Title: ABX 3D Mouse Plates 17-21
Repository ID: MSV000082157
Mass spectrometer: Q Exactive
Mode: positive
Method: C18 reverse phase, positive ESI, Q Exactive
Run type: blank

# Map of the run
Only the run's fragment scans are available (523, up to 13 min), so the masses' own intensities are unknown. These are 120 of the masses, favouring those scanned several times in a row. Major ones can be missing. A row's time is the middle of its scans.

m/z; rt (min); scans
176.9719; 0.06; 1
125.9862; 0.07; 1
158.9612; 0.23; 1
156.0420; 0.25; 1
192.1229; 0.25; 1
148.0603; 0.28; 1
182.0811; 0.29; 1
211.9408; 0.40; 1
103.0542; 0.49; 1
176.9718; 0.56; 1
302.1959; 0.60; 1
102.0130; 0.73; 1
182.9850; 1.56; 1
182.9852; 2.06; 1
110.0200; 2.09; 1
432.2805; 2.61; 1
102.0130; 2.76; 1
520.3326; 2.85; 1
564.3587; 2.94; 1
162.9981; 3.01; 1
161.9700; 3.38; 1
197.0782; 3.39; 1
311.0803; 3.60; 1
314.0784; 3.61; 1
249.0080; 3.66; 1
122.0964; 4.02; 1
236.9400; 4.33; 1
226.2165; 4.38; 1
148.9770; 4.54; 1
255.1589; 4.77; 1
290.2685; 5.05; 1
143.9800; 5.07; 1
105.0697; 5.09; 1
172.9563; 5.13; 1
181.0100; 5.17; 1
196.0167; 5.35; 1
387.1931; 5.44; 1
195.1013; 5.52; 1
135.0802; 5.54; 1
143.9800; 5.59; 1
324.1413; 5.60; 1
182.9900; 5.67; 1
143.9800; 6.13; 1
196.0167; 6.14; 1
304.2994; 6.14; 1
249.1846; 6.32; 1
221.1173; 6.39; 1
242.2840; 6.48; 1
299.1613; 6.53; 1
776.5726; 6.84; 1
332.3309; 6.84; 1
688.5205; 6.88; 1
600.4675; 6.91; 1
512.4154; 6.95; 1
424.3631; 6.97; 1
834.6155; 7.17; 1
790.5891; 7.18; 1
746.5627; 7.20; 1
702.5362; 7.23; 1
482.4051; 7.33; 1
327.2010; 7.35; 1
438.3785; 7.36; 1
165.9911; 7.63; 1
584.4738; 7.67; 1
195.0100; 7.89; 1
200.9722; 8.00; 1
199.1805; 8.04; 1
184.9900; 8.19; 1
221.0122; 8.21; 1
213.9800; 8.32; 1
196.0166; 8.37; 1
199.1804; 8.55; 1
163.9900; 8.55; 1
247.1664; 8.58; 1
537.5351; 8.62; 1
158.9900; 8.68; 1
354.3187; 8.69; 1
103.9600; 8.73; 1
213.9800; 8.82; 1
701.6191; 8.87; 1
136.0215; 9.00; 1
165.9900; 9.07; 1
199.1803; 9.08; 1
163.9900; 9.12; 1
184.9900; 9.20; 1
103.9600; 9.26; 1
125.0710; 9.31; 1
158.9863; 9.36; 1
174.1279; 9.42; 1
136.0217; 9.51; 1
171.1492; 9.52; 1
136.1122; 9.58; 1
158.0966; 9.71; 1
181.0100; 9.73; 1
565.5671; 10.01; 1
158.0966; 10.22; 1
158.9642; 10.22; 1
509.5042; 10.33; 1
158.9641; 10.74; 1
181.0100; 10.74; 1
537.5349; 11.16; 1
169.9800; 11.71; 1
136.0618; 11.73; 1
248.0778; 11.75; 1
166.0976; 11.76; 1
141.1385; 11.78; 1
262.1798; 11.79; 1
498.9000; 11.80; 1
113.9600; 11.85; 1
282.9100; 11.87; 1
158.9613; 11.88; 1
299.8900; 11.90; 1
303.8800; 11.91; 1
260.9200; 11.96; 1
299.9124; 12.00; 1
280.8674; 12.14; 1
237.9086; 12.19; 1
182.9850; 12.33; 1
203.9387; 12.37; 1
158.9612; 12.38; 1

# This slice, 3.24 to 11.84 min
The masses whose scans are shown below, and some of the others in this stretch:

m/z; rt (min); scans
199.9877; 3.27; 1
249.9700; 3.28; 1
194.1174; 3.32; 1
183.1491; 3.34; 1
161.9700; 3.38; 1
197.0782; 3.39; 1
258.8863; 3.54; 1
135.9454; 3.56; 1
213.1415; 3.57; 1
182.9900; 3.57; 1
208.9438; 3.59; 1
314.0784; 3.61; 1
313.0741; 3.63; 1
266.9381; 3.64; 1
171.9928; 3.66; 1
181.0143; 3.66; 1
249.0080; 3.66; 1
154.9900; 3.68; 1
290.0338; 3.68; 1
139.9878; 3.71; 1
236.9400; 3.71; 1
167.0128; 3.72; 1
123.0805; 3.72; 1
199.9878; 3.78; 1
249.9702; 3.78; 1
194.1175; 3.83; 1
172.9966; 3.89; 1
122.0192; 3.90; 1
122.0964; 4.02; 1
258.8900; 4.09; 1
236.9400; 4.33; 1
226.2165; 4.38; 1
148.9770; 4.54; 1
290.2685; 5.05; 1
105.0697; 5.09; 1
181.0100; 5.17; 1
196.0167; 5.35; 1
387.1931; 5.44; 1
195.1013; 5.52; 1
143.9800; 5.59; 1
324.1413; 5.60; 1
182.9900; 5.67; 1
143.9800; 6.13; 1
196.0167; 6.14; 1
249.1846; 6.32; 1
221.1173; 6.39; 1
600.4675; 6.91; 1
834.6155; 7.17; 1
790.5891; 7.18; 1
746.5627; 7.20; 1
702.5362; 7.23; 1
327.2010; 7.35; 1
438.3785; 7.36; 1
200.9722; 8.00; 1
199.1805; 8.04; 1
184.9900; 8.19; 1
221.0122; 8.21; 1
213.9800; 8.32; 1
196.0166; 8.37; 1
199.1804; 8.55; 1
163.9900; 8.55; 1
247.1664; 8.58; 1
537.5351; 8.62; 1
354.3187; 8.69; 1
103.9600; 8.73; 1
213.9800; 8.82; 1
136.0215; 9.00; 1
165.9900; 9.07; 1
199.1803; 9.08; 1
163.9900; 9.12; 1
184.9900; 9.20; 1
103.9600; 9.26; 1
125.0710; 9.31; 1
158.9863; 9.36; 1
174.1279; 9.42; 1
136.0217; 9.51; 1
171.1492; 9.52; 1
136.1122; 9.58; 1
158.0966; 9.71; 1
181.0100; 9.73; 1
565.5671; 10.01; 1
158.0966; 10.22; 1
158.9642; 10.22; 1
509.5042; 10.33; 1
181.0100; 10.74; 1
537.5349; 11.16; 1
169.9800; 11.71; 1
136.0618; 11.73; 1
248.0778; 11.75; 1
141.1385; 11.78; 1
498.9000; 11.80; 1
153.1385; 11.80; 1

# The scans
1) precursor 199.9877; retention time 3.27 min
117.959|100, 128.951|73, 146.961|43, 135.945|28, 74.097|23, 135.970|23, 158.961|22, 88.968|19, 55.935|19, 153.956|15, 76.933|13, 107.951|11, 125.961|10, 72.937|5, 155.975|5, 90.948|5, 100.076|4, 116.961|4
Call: Reads as inorganic or metal-containing ion.

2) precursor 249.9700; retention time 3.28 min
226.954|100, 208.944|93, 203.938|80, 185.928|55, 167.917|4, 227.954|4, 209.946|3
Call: Reads as inorganic or metal-containing ion.

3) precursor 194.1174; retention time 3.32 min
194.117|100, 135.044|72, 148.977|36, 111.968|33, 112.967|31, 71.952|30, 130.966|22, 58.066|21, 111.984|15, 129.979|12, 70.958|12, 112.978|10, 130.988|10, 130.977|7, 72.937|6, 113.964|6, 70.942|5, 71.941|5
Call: [M]+ of C11H16NO2; best candidate, uncertain: (4-carboxyphenyl)methyl-trimethylazanium, C[N+](C)(C)Cc1ccc(C(=O)O)cc1. Much of the strong signal is not assigned to this ion.

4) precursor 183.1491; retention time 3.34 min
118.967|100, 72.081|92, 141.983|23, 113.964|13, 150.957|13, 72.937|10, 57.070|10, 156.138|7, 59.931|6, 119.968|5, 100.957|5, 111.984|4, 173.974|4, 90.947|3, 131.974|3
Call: Tentative composition C10H19N2O+. Much of the strong signal is not assigned to this ion.

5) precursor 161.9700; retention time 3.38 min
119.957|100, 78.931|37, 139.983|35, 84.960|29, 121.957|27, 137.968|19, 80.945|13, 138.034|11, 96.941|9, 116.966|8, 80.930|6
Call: Reads as inorganic or metal-containing ion.

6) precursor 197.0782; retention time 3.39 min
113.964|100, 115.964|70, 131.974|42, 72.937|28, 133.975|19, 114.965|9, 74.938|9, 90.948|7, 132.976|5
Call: Reads as inorganic or metal-containing ion.

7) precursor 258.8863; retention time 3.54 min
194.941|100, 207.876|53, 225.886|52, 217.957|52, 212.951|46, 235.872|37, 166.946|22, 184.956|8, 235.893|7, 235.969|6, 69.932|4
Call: Reads as inorganic or metal-containing ion.

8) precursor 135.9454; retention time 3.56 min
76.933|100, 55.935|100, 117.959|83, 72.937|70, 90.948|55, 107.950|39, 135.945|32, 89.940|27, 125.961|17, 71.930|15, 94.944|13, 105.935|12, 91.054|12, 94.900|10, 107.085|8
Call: Reads as inorganic or metal-containing ion.

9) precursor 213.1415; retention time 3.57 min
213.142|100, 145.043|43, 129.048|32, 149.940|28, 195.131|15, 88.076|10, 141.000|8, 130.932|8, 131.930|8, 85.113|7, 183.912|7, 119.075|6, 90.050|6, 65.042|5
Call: Precursor loses H2O to 195.131. No formula scored well. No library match.

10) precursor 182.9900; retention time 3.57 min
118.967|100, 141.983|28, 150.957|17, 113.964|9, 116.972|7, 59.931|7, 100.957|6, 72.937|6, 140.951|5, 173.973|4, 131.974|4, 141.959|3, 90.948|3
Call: Reads as inorganic or metal-containing ion.

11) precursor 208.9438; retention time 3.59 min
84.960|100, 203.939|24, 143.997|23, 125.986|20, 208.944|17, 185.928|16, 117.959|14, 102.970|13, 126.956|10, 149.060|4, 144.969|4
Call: Reads as inorganic or metal-containing ion.

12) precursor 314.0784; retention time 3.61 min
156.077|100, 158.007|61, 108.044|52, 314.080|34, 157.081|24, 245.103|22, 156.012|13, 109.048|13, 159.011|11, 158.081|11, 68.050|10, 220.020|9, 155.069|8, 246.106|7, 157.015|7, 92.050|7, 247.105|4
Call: No formula scored well. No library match.

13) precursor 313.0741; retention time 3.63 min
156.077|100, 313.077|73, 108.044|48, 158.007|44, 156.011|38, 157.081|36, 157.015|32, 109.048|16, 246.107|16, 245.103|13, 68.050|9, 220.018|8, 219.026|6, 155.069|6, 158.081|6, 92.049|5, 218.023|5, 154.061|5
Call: No formula scored well. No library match.

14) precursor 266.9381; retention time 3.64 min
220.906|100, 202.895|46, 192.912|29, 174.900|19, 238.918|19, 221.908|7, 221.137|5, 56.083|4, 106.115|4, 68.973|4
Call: Reads as inorganic or metal-containing ion.

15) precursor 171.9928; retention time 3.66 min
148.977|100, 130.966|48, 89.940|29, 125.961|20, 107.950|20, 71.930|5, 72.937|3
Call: Reads as inorganic or metal-containing ion.

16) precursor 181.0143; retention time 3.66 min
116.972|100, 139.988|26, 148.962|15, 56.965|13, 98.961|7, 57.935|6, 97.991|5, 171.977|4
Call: Reads as inorganic or metal-containing ion.

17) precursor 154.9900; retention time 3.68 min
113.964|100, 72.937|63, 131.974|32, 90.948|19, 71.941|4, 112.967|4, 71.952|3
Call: Reads as inorganic or metal-containing ion.

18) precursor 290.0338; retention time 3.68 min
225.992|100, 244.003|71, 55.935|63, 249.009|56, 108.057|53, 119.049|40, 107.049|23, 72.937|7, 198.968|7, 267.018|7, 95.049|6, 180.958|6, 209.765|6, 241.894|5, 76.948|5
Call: No formula scored well. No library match.

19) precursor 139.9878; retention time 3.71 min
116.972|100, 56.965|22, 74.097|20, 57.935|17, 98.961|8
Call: Reads as inorganic or metal-containing ion.

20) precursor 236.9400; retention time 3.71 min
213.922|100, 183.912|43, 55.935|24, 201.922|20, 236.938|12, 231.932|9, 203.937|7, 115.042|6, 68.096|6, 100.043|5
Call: Reads as inorganic or metal-containing ion.

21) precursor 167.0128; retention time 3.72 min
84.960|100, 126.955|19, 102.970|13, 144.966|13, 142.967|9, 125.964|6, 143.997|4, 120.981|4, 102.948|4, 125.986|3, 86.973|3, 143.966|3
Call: Reads as inorganic or metal-containing ion.

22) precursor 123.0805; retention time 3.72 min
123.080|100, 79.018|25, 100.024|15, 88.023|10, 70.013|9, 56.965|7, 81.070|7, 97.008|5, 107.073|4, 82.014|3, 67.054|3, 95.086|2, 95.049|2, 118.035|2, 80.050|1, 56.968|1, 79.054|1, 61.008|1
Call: Ion C8H11O+, likely [M+H]+ of C8H10O; structure open.

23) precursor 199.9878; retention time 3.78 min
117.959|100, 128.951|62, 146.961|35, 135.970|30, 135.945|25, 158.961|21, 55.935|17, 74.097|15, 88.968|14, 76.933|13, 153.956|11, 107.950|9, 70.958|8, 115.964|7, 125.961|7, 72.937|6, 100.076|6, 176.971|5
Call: Reads as inorganic or metal-containing ion.

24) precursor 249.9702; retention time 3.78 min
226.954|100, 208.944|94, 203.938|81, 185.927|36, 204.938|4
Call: Reads as inorganic or metal-containing ion.

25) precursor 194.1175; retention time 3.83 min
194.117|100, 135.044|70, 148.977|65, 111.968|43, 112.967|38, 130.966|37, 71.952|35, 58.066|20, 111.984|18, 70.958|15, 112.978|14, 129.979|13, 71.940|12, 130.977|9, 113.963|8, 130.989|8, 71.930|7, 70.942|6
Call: [M]+ of C11H16NO2; best candidate, uncertain: (4-carboxyphenyl)methyl-trimethylazanium, C[N+](C)(C)Cc1ccc(C(=O)O)cc1. Much of the strong signal is not assigned to this ion.

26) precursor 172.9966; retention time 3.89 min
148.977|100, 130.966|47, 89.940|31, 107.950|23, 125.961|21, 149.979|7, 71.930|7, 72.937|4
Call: Reads as inorganic or metal-containing ion.

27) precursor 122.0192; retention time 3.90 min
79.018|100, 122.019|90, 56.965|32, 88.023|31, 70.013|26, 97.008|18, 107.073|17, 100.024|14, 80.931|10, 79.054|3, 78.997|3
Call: Reads as inorganic or metal-containing ion. A better scan would help confirm this.

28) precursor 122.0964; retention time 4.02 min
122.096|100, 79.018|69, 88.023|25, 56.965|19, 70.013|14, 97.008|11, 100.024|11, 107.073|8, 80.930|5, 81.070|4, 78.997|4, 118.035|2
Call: Composition C8H12N+; not identified further. A better scan would help confirm this.

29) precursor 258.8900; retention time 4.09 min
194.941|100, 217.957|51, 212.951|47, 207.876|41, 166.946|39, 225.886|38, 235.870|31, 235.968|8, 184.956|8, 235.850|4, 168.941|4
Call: Reads as inorganic or metal-containing ion.

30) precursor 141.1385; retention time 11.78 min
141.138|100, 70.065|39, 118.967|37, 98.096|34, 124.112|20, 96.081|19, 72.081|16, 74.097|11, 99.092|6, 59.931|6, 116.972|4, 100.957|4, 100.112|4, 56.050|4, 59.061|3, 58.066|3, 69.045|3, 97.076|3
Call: Ion C8H17N2+, likely [M+H]+ of C8H16N2; structure open.
Peaks:
- 141.138 C8H17N2+ precursor
- 124.112 C8H14N+ loss of NH3
- 100.112 C6H14N+ loss of C2H3N
- 99.092 C5H11N2+ loss of C3H6
- 98.096 C6H12N+ loss of C2H5N
- 97.076 C5H9N2+ loss of C3H8
- 96.081 C6H10N+ loss of C2H7N
- 74.097 C4H12N+ loss of C4H5N
- 72.081 C4H10N+ loss of C4H7N
- 70.065 C4H8N+ loss of C4H9N
- 69.045 C3H5N2+ loss of C5H12
- 59.061 C2H7N2+ loss of C6H10
- 58.066 C3H8N+ loss of C5H9N
- 56.050 C3H6N+ loss of C5H11N

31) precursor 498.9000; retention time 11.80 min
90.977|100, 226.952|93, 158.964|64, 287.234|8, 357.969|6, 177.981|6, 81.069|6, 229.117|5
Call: Reads as salt cluster ion.

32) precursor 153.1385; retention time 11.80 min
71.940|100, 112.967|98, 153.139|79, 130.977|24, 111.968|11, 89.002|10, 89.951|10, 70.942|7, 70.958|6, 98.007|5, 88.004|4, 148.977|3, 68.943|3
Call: Tentative composition C9H17N2+. This ion alone may not settle the call. Much of the strong signal is not assigned to this ion.

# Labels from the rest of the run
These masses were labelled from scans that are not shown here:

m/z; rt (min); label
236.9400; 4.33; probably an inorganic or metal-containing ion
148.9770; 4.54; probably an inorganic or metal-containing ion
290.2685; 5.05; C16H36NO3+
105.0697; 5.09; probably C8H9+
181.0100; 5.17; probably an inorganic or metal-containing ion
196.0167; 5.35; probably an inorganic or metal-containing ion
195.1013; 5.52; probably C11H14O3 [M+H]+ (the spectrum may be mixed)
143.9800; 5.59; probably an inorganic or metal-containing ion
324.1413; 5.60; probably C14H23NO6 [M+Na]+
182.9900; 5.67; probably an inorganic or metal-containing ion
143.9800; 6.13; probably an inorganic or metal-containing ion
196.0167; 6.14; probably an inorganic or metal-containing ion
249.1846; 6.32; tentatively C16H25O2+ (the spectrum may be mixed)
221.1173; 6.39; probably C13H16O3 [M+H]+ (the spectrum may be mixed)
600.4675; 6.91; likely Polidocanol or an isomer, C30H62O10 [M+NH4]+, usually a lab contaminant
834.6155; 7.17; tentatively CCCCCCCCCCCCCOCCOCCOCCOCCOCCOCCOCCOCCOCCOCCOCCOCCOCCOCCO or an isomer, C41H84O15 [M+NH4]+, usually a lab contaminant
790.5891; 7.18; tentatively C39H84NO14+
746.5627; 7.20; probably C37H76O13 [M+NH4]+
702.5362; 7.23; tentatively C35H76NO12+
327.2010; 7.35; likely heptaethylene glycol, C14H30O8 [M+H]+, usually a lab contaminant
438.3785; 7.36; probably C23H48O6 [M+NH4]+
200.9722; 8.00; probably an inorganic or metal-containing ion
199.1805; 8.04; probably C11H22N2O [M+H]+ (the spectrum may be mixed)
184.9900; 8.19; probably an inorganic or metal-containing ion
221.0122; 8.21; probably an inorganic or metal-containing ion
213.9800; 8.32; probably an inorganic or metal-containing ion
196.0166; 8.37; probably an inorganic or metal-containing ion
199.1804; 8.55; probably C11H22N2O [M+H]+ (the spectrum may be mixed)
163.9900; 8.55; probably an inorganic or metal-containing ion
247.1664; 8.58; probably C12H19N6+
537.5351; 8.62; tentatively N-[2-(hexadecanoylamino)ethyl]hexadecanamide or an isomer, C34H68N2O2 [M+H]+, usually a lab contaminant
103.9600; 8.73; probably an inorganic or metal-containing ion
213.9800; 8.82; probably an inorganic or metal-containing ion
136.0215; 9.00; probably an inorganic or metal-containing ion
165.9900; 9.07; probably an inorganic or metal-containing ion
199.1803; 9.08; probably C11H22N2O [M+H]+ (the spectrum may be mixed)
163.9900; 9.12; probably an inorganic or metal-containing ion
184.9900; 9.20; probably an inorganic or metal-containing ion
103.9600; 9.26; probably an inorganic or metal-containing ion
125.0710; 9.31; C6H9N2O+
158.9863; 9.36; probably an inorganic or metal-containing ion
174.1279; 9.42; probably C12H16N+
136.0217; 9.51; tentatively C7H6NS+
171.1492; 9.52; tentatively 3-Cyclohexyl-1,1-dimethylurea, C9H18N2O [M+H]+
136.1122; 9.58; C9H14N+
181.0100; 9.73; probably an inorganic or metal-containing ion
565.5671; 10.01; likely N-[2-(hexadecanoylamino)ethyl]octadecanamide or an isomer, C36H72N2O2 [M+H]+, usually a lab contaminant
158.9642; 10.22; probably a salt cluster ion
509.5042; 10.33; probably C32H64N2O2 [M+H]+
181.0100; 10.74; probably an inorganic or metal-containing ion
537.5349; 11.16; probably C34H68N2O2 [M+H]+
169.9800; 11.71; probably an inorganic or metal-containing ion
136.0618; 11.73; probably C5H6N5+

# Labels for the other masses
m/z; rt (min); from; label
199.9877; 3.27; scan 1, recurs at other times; probably an inorganic or metal-containing ion (perhaps background, or a peak's tail)
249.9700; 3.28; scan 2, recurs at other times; probably an inorganic or metal-containing ion (perhaps background, or a peak's tail)
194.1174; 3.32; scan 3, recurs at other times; tentatively (4-carboxyphenyl)methyl-trimethylazanium, C11H16NO2 [M]+ (the spectrum may be mixed), usually a lab contaminant (perhaps background, or a peak's tail)
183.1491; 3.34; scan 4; tentatively C10H19N2O+ (the spectrum may be mixed)
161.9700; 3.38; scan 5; probably an inorganic or metal-containing ion
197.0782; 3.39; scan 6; probably an inorganic or metal-containing ion
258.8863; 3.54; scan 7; probably an inorganic or metal-containing ion
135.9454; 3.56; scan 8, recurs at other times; probably an inorganic or metal-containing ion (perhaps background, or a peak's tail)
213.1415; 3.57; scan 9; unlabelled
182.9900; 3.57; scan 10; probably an inorganic or metal-containing ion
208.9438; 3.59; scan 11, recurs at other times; probably an inorganic or metal-containing ion (perhaps background, or a peak's tail)
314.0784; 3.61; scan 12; unlabelled
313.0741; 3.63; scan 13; unlabelled
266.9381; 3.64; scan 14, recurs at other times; probably an inorganic or metal-containing ion (perhaps background, or a peak's tail)
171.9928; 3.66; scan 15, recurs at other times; probably an inorganic or metal-containing ion (perhaps background, or a peak's tail)
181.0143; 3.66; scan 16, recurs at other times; probably an inorganic or metal-containing ion (perhaps background, or a peak's tail)
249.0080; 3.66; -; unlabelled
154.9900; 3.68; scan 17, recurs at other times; probably an inorganic or metal-containing ion (perhaps background, or a peak's tail)
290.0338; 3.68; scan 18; unlabelled
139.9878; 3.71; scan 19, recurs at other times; probably an inorganic or metal-containing ion (perhaps background, or a peak's tail)
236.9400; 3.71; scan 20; probably an inorganic or metal-containing ion
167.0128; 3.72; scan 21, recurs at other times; probably an inorganic or metal-containing ion (perhaps background, or a peak's tail)
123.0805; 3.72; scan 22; probably C8H10O [M+H]+
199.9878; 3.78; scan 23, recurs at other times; probably an inorganic or metal-containing ion (perhaps background, or a peak's tail)
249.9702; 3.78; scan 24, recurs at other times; probably an inorganic or metal-containing ion (perhaps background, or a peak's tail)
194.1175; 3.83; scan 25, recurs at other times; tentatively (4-carboxyphenyl)methyl-trimethylazanium, C11H16NO2 [M]+ (the spectrum may be mixed), usually a lab contaminant (perhaps background, or a peak's tail)
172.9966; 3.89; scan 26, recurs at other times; probably an inorganic or metal-containing ion (perhaps background, or a peak's tail)
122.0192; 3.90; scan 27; probably an inorganic or metal-containing ion
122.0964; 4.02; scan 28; probably C8H12N+
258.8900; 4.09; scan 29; probably an inorganic or metal-containing ion
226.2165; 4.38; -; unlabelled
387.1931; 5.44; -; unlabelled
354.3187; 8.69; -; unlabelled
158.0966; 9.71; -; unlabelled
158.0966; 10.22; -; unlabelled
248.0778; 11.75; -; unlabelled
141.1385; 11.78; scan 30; probably C8H16N2 [M+H]+
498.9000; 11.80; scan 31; probably a salt cluster ion
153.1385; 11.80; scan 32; tentatively C9H17N2+ (the spectrum may be mixed)